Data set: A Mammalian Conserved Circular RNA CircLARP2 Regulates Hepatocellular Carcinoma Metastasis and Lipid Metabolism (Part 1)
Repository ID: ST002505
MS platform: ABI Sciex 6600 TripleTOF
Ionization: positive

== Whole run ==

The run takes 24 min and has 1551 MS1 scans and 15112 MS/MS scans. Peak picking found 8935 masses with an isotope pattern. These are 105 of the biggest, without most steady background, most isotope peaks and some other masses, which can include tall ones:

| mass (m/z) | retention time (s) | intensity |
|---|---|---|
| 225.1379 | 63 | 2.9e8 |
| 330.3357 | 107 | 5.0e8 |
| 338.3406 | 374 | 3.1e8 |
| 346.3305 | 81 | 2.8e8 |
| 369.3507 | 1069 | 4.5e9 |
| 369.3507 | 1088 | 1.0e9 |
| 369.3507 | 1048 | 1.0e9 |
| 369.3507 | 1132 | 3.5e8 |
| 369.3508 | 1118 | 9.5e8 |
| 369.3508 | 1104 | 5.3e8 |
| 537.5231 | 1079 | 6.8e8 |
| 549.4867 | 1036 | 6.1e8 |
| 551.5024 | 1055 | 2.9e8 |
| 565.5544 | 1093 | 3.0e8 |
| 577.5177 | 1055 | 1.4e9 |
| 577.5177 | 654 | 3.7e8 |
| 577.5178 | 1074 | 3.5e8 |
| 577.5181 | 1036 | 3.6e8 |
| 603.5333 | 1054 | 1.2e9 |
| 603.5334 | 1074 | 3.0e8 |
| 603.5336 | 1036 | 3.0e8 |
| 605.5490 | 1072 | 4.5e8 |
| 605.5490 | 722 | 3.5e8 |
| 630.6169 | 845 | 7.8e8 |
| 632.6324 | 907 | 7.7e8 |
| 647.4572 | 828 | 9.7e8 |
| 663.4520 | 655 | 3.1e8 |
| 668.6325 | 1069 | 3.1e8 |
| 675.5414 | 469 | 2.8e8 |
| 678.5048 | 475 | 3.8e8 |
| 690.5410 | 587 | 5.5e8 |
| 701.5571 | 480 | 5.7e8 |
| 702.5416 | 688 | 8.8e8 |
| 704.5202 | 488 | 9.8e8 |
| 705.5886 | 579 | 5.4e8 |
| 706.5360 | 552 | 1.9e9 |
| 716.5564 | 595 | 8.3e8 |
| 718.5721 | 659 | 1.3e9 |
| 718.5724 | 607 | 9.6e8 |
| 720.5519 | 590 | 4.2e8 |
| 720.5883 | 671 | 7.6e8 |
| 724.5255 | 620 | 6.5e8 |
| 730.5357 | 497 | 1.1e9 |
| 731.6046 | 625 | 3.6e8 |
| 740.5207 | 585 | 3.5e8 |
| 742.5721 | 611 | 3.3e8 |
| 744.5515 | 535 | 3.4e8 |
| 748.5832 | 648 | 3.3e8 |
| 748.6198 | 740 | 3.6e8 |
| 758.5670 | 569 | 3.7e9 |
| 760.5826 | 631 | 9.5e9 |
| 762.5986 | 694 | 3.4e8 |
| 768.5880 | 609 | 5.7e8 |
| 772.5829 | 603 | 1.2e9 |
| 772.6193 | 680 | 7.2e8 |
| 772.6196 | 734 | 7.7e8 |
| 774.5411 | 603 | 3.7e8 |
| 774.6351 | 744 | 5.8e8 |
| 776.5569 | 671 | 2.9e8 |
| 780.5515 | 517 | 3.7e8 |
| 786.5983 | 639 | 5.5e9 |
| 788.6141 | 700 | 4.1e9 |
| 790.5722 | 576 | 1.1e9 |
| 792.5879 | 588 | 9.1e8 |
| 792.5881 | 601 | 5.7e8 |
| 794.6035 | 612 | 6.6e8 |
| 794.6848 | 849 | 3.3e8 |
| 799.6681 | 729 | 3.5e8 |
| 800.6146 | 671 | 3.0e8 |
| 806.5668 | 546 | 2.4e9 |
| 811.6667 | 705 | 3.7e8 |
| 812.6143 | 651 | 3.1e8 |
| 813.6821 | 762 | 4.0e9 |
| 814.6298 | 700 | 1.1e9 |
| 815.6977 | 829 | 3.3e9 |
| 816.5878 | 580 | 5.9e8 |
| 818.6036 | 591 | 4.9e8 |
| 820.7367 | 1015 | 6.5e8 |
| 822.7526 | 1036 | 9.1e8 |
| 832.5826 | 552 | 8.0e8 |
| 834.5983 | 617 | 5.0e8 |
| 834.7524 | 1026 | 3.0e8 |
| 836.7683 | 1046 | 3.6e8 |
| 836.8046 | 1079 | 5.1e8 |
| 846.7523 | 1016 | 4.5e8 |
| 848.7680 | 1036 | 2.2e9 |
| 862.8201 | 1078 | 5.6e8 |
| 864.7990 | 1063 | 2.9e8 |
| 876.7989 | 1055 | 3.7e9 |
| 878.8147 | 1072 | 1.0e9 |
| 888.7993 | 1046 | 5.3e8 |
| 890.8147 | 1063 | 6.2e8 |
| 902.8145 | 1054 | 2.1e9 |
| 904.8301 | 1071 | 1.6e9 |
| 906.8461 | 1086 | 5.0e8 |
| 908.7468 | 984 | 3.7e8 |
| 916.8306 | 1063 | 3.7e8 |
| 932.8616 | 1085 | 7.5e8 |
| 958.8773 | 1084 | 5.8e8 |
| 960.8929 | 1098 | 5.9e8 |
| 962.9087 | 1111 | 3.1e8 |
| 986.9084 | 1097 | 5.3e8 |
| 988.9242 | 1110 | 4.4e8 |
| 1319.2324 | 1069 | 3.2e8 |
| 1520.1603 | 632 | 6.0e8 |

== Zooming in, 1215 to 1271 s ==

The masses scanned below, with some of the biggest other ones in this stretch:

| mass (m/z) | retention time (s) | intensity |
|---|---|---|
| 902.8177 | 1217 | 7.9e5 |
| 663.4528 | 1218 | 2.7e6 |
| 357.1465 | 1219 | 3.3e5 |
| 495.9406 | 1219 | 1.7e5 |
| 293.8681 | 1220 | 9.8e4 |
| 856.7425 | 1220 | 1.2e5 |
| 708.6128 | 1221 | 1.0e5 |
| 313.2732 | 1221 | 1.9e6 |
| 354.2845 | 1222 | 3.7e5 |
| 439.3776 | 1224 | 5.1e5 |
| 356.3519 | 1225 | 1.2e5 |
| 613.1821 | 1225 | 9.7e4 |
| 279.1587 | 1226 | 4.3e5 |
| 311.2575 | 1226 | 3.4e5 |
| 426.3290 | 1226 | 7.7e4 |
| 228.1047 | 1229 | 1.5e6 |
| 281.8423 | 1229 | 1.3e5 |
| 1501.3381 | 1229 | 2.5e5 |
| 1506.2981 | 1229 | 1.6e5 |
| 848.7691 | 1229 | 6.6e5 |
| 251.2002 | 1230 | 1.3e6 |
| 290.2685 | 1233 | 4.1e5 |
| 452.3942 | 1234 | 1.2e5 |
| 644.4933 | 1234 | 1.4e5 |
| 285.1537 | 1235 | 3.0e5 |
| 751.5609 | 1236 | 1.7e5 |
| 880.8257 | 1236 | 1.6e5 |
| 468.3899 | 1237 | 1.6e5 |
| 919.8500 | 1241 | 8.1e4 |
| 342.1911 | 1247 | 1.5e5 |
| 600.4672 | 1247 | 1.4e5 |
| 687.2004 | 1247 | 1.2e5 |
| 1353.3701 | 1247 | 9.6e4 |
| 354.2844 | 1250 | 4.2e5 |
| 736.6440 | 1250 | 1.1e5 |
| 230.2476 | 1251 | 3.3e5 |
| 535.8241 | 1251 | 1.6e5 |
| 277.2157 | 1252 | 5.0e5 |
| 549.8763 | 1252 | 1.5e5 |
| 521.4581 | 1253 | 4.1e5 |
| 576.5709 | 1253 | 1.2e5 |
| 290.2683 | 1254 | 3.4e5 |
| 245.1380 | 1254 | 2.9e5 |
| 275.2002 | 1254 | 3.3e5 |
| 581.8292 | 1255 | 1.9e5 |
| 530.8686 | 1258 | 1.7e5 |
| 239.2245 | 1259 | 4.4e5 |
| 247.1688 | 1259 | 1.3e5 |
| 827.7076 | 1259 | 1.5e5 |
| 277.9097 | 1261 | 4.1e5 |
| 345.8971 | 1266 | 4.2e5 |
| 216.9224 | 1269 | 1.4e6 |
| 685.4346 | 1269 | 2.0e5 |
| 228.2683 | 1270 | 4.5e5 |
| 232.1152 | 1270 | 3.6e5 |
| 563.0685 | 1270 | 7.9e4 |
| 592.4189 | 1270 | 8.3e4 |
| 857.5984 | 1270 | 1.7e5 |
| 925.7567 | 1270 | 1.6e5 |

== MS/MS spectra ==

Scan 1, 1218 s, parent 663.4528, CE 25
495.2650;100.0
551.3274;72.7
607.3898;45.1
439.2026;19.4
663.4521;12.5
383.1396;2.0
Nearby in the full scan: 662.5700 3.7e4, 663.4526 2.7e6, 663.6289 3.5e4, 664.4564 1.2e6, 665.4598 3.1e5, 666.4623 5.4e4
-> Putatively Tris(2,4-di-tert-butylphenyl)phosphate (C42H63O4P, [M+H]+): CC(C)(C)c1ccc(OP(=O)(Oc2ccc(C(C)(C)C)cc2C(C)(C)C)Oc2ccc(C(C)(C)C)cc2C(C)(C)C)c(C(C)(C)C)c1 Isomers are not excluded.
Assigned peaks:
- 663.4521 = C42H64O4P+ precursor
- 607.3898 = C38H56O4P+ (loss of C4H8)
- 551.3274 = C34H48O4P+
- 495.2650 = C30H40O4P+
- 439.2026 = C26H32O4P+

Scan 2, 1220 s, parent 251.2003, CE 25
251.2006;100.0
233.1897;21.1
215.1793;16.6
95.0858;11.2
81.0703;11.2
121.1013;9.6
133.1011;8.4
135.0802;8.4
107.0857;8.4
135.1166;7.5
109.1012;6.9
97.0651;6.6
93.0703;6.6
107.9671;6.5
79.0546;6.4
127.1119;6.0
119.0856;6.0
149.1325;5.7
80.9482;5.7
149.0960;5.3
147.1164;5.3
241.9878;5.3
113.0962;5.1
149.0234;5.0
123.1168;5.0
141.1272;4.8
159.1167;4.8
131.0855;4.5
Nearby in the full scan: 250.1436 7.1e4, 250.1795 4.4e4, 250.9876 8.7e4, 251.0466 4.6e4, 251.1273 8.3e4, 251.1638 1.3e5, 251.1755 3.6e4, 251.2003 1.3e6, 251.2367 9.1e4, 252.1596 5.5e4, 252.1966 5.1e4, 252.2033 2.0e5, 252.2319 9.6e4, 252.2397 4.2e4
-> Ion formula C16H27O2+; adduct and structure open. Confidence 1.00.
Assigned peaks:
- 251.2006 = C16H27O2+ precursor
- 233.1897 = C16H25O+ (loss of H2O)
- 215.1793 = C16H23+ (loss of 2 H2O)
- 149.1325 = C11H17+
- 149.0960 = C10H13O+
- 147.1164 = C11H15+
- 141.1272 = C9H17O+
- 135.1166 = C10H15+
- 135.0802 = C9H11O+
- 133.1011 = C10H13+
- 131.0855 = C10H11+
- 127.1119 = C8H15O+
- 123.1168 = C9H15+
- 121.1013 = C9H13+
- 119.0856 = C9H11+
- 113.0962 = C7H13O+
- 109.1012 = C8H13+
- 107.0857 = C8H11+
- 97.0651 = C6H9O+
- 95.0858 = C7H11+
- 93.0703 = C7H9+
- 81.0703 = C6H9+
- 79.0546 = C6H7+

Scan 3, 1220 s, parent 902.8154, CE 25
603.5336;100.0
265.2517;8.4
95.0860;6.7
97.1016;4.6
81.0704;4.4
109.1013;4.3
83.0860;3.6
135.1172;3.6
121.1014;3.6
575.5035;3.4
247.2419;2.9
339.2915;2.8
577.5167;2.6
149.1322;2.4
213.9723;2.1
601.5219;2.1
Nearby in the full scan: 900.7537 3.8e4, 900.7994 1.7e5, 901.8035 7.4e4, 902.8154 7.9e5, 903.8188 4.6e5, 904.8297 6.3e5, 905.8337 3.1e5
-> Level 3: TG 54:3 | C57H104O6 | [M+NH4]+.
Assigned peaks:
- 603.5336 = C39H71O4+
- 109.1013 = C8H13+
- 97.1016 = C7H13+
- 95.0860 = C7H11+
- 81.0704 = C6H9+

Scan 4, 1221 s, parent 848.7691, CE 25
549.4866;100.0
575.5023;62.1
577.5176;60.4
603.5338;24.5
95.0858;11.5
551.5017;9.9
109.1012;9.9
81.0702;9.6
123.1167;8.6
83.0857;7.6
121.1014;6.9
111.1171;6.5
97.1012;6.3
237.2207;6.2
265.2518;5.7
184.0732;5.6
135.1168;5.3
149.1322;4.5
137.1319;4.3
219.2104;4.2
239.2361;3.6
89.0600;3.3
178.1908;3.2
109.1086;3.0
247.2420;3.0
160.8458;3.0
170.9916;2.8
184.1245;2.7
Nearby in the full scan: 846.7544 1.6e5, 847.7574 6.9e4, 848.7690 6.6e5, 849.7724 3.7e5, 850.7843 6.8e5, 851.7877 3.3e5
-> Level 3: TG 50:2 | C53H98O6 | [M+NH4]+.
Assigned peaks:
- 603.5338 = C39H71O4+
- 577.5176 = C37H69O4+
- 575.5023 = C37H67O4+
- 549.4866 = C35H65O4+
- 237.2207 = C16H29O+
- 219.2104 = C16H27+
- 149.1322 = C11H17+
- 137.1319 = C10H17+
- 135.1168 = C10H15+
- 123.1167 = C9H15+
- 121.1014 = C9H13+
- 111.1171 = C8H15+
- 109.1012 = C8H13+
- 97.1012 = C7H13+
- 95.0858 = C7H11+
- 83.0857 = C6H11+
- 81.0702 = C6H9+

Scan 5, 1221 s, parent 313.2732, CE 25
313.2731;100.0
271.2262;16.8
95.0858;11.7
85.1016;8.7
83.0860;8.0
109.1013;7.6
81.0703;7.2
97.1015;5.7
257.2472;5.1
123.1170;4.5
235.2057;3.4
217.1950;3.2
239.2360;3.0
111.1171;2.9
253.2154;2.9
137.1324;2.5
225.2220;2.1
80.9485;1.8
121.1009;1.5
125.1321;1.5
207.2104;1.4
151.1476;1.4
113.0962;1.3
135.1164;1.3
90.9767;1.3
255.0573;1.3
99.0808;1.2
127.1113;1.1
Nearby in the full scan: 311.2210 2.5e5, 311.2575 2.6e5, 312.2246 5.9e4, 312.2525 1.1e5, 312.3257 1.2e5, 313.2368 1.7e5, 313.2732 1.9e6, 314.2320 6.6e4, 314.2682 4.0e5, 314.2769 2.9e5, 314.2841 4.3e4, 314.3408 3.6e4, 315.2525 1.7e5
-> Ion formula C19H37O3+; adduct and structure open. Confidence 1.00.
Assigned peaks:
- 313.2731 = C19H37O3+ precursor
- 271.2262 = C16H31O3+ (loss of C3H6)
- 257.2472 = C16H33O2+ (loss of C3H4O)
- 235.2057 = C16H27O+
- 225.2220 = C15H29O+ (loss of C4H8O2)
- 217.1950 = C16H25+
- 207.2104 = C15H27+
- 151.1476 = C11H19+
- 137.1324 = C10H17+
- 135.1164 = C10H15+
- 127.1113 = C8H15O+
- 125.1321 = C9H17+
- 123.1170 = C9H15+
- 121.1009 = C9H13+
- 113.0962 = C7H13O+
- 111.1171 = C8H15+
- 109.1013 = C8H13+
- 99.0808 = C6H11O+
- 97.1015 = C7H13+
- 95.0858 = C7H11+
- 85.1016 = C6H13+
- 83.0860 = C6H11+
- 81.0703 = C6H9+

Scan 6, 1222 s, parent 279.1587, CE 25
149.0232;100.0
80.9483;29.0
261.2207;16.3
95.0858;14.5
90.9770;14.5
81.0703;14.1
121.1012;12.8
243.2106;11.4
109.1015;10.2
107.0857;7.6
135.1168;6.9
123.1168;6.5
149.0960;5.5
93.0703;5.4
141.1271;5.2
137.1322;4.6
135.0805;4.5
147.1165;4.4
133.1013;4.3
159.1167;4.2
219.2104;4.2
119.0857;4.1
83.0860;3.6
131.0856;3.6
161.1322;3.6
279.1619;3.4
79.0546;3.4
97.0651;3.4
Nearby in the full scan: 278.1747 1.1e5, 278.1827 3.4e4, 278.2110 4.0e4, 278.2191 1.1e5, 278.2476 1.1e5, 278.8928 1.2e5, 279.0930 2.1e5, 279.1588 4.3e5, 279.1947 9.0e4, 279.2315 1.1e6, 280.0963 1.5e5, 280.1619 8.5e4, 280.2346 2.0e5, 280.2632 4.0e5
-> C16H23O4+; most likely C16H22O4 as [M+H]+. No structure assigned. Confidence 1.00.
Assigned peaks:
- 279.1619 = C16H23O4+ precursor
- 159.1167 = C12H15+
- 149.0960 = C10H13O+
- 149.0232 = C8H5O3+
- 147.1165 = C11H15+
- 141.1271 = C9H17O+
- 137.1322 = C10H17+
- 135.1168 = C10H15+
- 135.0805 = C9H11O+
- 133.1013 = C10H13+
- 123.1168 = C9H15+
- 121.1012 = C9H13+
- 119.0857 = C9H11+
- 109.1015 = C8H13+
- 107.0857 = C8H11+
- 95.0858 = C7H11+
- 93.0703 = C7H9+
- 81.0703 = C6H9+

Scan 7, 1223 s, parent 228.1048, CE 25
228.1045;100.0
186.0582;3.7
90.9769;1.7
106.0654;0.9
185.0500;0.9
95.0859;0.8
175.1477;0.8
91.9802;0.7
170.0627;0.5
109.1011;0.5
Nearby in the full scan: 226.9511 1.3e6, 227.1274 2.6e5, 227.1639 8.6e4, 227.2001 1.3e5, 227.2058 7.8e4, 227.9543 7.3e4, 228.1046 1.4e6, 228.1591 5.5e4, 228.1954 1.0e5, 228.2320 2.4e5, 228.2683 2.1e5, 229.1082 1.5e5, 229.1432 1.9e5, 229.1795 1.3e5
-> Precursor loses C3H6 to 186.0582. By mass alone: 109.1011 C8H13+, 106.0654 C7H8N+, 95.0859 C7H11+. Formula: undetermined. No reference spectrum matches.

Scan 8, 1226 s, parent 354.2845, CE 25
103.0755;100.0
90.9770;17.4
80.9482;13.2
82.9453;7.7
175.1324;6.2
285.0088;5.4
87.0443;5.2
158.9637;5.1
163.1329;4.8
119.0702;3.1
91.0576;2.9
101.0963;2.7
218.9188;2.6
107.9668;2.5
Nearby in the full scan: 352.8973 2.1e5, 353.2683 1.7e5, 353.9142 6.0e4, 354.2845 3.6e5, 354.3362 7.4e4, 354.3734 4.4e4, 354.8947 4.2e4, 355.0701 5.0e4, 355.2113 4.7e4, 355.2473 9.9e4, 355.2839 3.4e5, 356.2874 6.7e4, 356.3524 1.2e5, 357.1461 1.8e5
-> Tentative composition C17H40NO6+. Confidence 0.67.
Assigned peaks:
- 175.1324 = C9H19O3+
- 163.1329 = C8H19O3+
- 103.0755 = C5H11O2+
- 87.0443 = C4H7O2+
Chance of each structure for C17H36O6 [M+NH4]+:
- CCCCOCCOCCOCOCCOCCOCCCC, p=33%
- not listed, p=67%

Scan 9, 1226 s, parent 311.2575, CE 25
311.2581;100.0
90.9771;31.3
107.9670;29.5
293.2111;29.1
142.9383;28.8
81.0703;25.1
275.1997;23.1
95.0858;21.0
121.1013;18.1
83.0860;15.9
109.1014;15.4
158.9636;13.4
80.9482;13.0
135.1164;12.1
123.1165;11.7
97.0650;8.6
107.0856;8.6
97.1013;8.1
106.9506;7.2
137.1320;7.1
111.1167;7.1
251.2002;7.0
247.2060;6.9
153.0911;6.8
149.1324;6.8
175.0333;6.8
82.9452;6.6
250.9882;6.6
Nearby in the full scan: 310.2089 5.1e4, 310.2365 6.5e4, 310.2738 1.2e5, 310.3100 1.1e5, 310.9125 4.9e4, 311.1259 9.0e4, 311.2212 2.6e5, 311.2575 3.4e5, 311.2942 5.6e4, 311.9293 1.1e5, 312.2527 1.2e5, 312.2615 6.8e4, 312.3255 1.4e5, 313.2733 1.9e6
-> Tentative composition C19H35O3+. May be an in-source fragment. Confidence 0.78. The spectrum may be mixed.
Assigned peaks:
- 311.2581 = C19H35O3+ precursor
- 251.2002 = C16H27O2+ (loss of C3H8O)
- 247.2060 = C17H27O+
- 153.0911 = C9H13O2+
- 149.1324 = C11H17+
- 137.1320 = C10H17+
- 135.1164 = C10H15+
- 123.1165 = C9H15+
- 121.1013 = C9H13+
- 111.1167 = C8H15+
- 109.1014 = C8H13+
- 107.0856 = C8H11+
- 97.1013 = C7H13+
- 97.0650 = C6H9O+
- 95.0858 = C7H11+
- 83.0860 = C6H11+
- 81.0703 = C6H9+

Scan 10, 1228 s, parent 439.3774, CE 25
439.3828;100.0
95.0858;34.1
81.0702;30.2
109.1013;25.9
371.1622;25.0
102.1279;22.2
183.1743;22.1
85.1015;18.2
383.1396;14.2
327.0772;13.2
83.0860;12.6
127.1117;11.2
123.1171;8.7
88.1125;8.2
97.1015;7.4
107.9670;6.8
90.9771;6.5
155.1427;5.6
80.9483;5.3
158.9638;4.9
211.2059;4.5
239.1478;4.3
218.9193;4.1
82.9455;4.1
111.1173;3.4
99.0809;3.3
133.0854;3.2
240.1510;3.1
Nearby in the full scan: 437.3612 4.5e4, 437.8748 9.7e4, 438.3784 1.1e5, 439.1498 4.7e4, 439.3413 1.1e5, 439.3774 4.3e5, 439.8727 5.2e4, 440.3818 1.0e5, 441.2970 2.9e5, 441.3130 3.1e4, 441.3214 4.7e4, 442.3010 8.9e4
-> By mass alone: 155.1427 C10H19O+, 127.1117 C8H15O+, 123.1171 C9H15+, 111.1173 C8H15+, 109.1013 C8H13+, 102.1279 C6H16N+, 99.0809 C6H11O+, 97.1015 C7H13+, 95.0858 C7H11+, 88.1125 C5H14N+, 85.1015 C6H13+, 83.0860 C6H11+, 81.0702 C6H9+. Formula: undetermined. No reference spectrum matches.

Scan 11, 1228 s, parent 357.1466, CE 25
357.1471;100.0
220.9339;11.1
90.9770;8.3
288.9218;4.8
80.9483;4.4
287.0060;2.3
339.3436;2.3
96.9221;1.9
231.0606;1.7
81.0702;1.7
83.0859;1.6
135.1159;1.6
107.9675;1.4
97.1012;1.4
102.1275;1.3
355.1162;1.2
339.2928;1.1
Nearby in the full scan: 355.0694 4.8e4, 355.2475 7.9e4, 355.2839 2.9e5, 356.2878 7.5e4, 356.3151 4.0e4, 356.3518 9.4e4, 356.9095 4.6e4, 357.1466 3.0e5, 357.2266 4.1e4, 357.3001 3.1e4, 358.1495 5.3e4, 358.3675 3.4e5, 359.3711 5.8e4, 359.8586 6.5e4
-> By mass alone: 102.1275 C6H16N+, 97.1012 C7H13+, 83.0859 C6H11+, 81.0702 C6H9+. Formula: undetermined. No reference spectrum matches.

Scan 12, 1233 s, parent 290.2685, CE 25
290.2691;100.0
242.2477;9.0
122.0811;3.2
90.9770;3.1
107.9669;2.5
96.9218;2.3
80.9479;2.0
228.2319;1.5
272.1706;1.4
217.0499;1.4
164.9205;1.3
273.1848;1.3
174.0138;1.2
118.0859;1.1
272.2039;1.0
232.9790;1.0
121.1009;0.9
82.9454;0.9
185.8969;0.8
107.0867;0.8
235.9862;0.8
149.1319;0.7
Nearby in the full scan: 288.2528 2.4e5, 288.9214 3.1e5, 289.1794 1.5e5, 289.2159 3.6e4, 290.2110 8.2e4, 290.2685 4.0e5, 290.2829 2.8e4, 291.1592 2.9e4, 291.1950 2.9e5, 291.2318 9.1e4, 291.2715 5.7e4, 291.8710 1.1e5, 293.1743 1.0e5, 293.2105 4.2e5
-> Tentative composition C16H36NO3+.

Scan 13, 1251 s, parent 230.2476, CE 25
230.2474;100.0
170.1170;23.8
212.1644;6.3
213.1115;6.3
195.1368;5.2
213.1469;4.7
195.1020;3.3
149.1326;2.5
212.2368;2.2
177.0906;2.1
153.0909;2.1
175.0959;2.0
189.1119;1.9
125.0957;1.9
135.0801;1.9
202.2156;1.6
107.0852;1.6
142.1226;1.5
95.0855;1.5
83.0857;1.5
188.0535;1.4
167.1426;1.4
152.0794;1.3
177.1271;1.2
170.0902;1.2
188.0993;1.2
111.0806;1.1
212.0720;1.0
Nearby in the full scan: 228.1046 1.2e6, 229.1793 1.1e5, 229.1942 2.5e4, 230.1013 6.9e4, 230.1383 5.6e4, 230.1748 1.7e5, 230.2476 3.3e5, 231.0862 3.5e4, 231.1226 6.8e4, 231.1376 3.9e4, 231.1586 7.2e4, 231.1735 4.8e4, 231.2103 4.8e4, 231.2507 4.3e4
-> Tentative composition C14H32NO+. This spectrum alone may not be enough to confirm it.

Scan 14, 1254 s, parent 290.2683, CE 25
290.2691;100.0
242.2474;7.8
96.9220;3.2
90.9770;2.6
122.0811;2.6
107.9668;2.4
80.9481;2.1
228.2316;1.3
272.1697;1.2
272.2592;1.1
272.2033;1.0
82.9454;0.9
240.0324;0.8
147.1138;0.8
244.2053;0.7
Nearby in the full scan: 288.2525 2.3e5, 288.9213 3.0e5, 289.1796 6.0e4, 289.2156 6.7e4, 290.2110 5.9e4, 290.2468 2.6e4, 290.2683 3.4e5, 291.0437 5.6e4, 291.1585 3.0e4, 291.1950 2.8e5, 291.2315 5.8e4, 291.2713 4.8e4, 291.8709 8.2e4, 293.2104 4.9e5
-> Tentative composition C16H36NO3+.

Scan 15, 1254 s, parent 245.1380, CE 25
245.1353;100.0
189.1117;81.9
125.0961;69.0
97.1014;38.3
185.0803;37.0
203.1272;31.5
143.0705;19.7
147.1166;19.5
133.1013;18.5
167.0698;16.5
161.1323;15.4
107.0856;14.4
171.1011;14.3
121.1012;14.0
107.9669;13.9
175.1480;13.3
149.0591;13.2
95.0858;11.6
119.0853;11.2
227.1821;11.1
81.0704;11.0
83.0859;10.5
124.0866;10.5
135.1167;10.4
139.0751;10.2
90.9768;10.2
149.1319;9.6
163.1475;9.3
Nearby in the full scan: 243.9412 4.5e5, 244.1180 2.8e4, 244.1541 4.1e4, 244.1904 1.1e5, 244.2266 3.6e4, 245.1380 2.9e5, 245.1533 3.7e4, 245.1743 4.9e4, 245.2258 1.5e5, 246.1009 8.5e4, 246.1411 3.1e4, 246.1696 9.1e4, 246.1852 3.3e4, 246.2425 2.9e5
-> Precursor loses C2H2O to 203.1272, C6H10O5 to 83.0859. Tentative formulas, best first: C12H21O5+ 0.89. The first would be C12H20O5 as [M+H]+. Assuming C12H21O5+: fragment formulas: 203.1272 C10H19O4+, 189.1117 C9H17O4+, 185.0803 C9H13O4+, 171.1011 C9H15O3+, 167.0698 C9H11O3+, 149.1319 C11H17+, 149.0591 C9H9O2+, 147.1166 C11H15+, 143.0705 C7H11O3+, 139.0751 C8H11O2+, 135.1167 C10H15+, 133.1013 C10H13+, 125.0961 C8H13O+, 121.1012 C9H13+, 119.0853 C9H11+, 107.0856 C8H11+, 97.1014 C7H13+, 95.0858 C7H11+, 83.0859 C6H11+, 81.0704 C6H9+. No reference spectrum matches.

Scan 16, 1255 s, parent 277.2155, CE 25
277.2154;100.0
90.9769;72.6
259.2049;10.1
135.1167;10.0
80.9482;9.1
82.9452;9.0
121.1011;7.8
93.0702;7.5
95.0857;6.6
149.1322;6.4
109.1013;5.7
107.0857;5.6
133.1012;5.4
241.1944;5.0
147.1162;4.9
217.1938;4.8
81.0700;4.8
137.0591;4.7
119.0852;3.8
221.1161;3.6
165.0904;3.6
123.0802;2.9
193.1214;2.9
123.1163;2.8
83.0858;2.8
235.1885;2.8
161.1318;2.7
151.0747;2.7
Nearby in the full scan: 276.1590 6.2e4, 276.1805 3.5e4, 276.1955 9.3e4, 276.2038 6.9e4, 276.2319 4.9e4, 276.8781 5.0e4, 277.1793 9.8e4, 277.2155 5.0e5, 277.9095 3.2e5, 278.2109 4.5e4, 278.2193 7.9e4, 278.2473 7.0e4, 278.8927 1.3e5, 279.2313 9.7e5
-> Ion formula C18H29O2+; adduct and structure open.

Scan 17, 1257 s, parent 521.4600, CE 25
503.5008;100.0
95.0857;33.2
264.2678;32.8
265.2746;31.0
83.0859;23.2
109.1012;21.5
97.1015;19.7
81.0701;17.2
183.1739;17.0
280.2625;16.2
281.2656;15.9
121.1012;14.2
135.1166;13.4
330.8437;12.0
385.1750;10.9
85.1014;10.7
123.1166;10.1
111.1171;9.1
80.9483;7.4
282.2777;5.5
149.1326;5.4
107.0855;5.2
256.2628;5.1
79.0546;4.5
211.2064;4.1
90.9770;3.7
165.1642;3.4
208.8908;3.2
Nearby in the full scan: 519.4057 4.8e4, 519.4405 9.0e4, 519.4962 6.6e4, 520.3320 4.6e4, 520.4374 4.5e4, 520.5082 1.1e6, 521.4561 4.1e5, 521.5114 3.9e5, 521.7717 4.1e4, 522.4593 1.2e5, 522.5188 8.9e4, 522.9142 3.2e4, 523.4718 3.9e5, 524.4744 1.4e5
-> By mass alone: 149.1326 C11H17+, 135.1166 C10H15+, 123.1166 C9H15+, 121.1012 C9H13+, 111.1171 C8H15+, 109.1012 C8H13+, 107.0855 C8H11+, 97.1015 C7H13+, 95.0857 C7H11+, 85.1014 C6H13+, 83.0859 C6H11+, 81.0701 C6H9+. Formula: undetermined. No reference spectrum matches. The spectrum may be mixed.

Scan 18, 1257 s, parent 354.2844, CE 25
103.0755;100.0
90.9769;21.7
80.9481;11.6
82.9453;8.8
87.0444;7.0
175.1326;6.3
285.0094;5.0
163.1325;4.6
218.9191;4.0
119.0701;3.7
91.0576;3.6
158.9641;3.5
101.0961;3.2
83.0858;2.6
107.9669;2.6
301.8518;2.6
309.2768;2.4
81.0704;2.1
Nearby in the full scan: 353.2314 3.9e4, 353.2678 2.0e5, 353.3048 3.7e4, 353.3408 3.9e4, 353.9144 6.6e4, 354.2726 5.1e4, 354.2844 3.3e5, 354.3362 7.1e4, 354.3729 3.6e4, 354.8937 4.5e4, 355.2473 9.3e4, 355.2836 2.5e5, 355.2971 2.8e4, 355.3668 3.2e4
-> Tentative composition C17H40NO6+. Confidence 0.67.
Assigned peaks:
- 175.1326 = C9H19O3+
- 163.1325 = C8H19O3+
- 103.0755 = C5H11O2+
- 87.0444 = C4H7O2+
Chance of each structure for C17H36O6 [M+NH4]+:
- CCCCOCCOCCOCOCCOCCOCCCC, p=33%
- not listed, p=67%

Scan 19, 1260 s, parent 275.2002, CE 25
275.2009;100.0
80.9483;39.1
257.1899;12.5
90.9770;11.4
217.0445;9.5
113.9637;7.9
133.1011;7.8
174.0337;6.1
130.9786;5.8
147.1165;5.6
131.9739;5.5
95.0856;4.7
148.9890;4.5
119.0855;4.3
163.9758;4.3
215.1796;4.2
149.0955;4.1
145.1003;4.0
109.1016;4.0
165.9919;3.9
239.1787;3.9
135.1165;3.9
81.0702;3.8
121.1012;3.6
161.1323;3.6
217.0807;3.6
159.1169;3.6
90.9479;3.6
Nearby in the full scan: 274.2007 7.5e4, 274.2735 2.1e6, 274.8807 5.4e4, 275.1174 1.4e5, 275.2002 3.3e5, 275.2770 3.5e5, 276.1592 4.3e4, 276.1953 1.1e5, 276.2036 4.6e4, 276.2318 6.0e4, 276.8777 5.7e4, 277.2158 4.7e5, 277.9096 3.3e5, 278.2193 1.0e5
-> Ion formula C18H27O2+; adduct and structure open. The spectrum may be mixed.

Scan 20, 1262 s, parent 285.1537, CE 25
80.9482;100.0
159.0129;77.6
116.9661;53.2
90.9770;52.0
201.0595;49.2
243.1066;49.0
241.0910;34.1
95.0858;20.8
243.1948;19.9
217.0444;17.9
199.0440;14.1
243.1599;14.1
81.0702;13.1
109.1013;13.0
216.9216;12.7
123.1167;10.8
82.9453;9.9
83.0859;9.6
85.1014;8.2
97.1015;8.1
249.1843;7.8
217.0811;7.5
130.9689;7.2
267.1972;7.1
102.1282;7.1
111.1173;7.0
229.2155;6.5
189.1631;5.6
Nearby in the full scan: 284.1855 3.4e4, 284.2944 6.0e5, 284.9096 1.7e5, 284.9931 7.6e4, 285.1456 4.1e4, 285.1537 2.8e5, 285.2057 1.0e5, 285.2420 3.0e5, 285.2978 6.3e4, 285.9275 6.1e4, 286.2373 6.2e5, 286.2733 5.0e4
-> Precursor loses C3H6 to 243.1066. By mass alone: 123.1167 C9H15+, 111.1173 C8H15+, 109.1013 C8H13+, 102.1282 C6H16N+, 97.1015 C7H13+, 95.0858 C7H11+, 85.1014 C6H13+, 83.0859 C6H11+, 81.0702 C6H9+. Formula: undetermined. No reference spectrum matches. The spectrum may be mixed.

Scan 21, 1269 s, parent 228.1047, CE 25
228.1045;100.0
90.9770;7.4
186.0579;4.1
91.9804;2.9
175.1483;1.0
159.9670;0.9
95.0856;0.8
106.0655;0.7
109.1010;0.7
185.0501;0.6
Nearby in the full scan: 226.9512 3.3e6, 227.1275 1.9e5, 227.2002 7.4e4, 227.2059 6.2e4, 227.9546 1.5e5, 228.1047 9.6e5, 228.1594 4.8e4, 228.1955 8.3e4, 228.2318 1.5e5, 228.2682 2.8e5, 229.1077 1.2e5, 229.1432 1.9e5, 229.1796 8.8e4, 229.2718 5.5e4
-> Precursor loses C3H6 to 186.0579. By mass alone: 109.1010 C8H13+, 106.0655 C7H8N+, 95.0856 C7H11+. Formula: undetermined. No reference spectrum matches.

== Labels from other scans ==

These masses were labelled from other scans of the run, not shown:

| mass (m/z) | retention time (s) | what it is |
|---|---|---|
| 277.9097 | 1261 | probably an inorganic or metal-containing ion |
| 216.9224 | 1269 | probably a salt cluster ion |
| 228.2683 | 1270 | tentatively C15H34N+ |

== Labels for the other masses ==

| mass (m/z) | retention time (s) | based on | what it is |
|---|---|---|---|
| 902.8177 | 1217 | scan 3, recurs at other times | TG 54:3, C57H104O6 [M+NH4]+ (perhaps background, or a peak's tail) |
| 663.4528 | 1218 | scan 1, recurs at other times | putatively Tris(2,4-di-tert-butylphenyl)phosphate, C42H63O4P [M+H]+, usually a lab contaminant (perhaps background, or a peak's tail) |
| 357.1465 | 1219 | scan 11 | not assigned |
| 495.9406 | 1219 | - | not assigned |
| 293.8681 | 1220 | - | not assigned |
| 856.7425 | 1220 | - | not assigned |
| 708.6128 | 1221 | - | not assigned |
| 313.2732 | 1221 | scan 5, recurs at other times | C19H37O3+ (perhaps background, or a peak's tail) |
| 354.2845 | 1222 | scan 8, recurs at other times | tentatively C17H40NO6+ (perhaps background, or a peak's tail) |
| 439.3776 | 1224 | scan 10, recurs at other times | not assigned (perhaps background, or a peak's tail) |
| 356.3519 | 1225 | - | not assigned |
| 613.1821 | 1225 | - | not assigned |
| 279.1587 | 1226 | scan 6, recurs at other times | probably C16H22O4 [M+H]+ (perhaps background, or a peak's tail) |
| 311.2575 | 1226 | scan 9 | tentatively C19H35O3+ (the spectrum may be mixed) |
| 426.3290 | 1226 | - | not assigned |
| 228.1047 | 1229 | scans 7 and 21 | not assigned |
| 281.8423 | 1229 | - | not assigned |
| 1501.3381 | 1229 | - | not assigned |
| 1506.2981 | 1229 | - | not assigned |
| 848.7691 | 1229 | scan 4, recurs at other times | TG 50:2, C53H98O6 [M+NH4]+ (perhaps background, or a peak's tail) |
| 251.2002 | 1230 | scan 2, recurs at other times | C16H27O2+ (perhaps background, or a peak's tail) |
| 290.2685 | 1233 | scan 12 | tentatively C16H36NO3+ |
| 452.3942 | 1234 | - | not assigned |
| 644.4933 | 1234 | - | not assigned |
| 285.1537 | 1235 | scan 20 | not assigned |
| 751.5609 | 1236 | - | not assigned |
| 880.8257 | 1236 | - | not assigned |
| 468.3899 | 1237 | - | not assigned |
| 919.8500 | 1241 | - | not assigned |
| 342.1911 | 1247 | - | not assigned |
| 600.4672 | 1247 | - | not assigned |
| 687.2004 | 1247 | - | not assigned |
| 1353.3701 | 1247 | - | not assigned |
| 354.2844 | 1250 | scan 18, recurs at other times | tentatively C17H40NO6+ (perhaps background, or a peak's tail) |
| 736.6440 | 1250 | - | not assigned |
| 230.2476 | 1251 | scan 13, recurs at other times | tentatively C14H32NO+ (perhaps background, or a peak's tail) |
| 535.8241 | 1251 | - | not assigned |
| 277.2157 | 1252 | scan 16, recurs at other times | probably C18H29O2+ (perhaps background, or a peak's tail) |
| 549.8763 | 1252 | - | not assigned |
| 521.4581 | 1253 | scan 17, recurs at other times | not assigned (perhaps background, or a peak's tail) |
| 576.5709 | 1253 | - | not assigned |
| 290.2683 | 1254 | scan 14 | tentatively C16H36NO3+ |
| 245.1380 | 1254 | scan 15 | not assigned |
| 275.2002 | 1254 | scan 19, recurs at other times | probably C18H27O2+ (the spectrum may be mixed) (perhaps background, or a peak's tail) |
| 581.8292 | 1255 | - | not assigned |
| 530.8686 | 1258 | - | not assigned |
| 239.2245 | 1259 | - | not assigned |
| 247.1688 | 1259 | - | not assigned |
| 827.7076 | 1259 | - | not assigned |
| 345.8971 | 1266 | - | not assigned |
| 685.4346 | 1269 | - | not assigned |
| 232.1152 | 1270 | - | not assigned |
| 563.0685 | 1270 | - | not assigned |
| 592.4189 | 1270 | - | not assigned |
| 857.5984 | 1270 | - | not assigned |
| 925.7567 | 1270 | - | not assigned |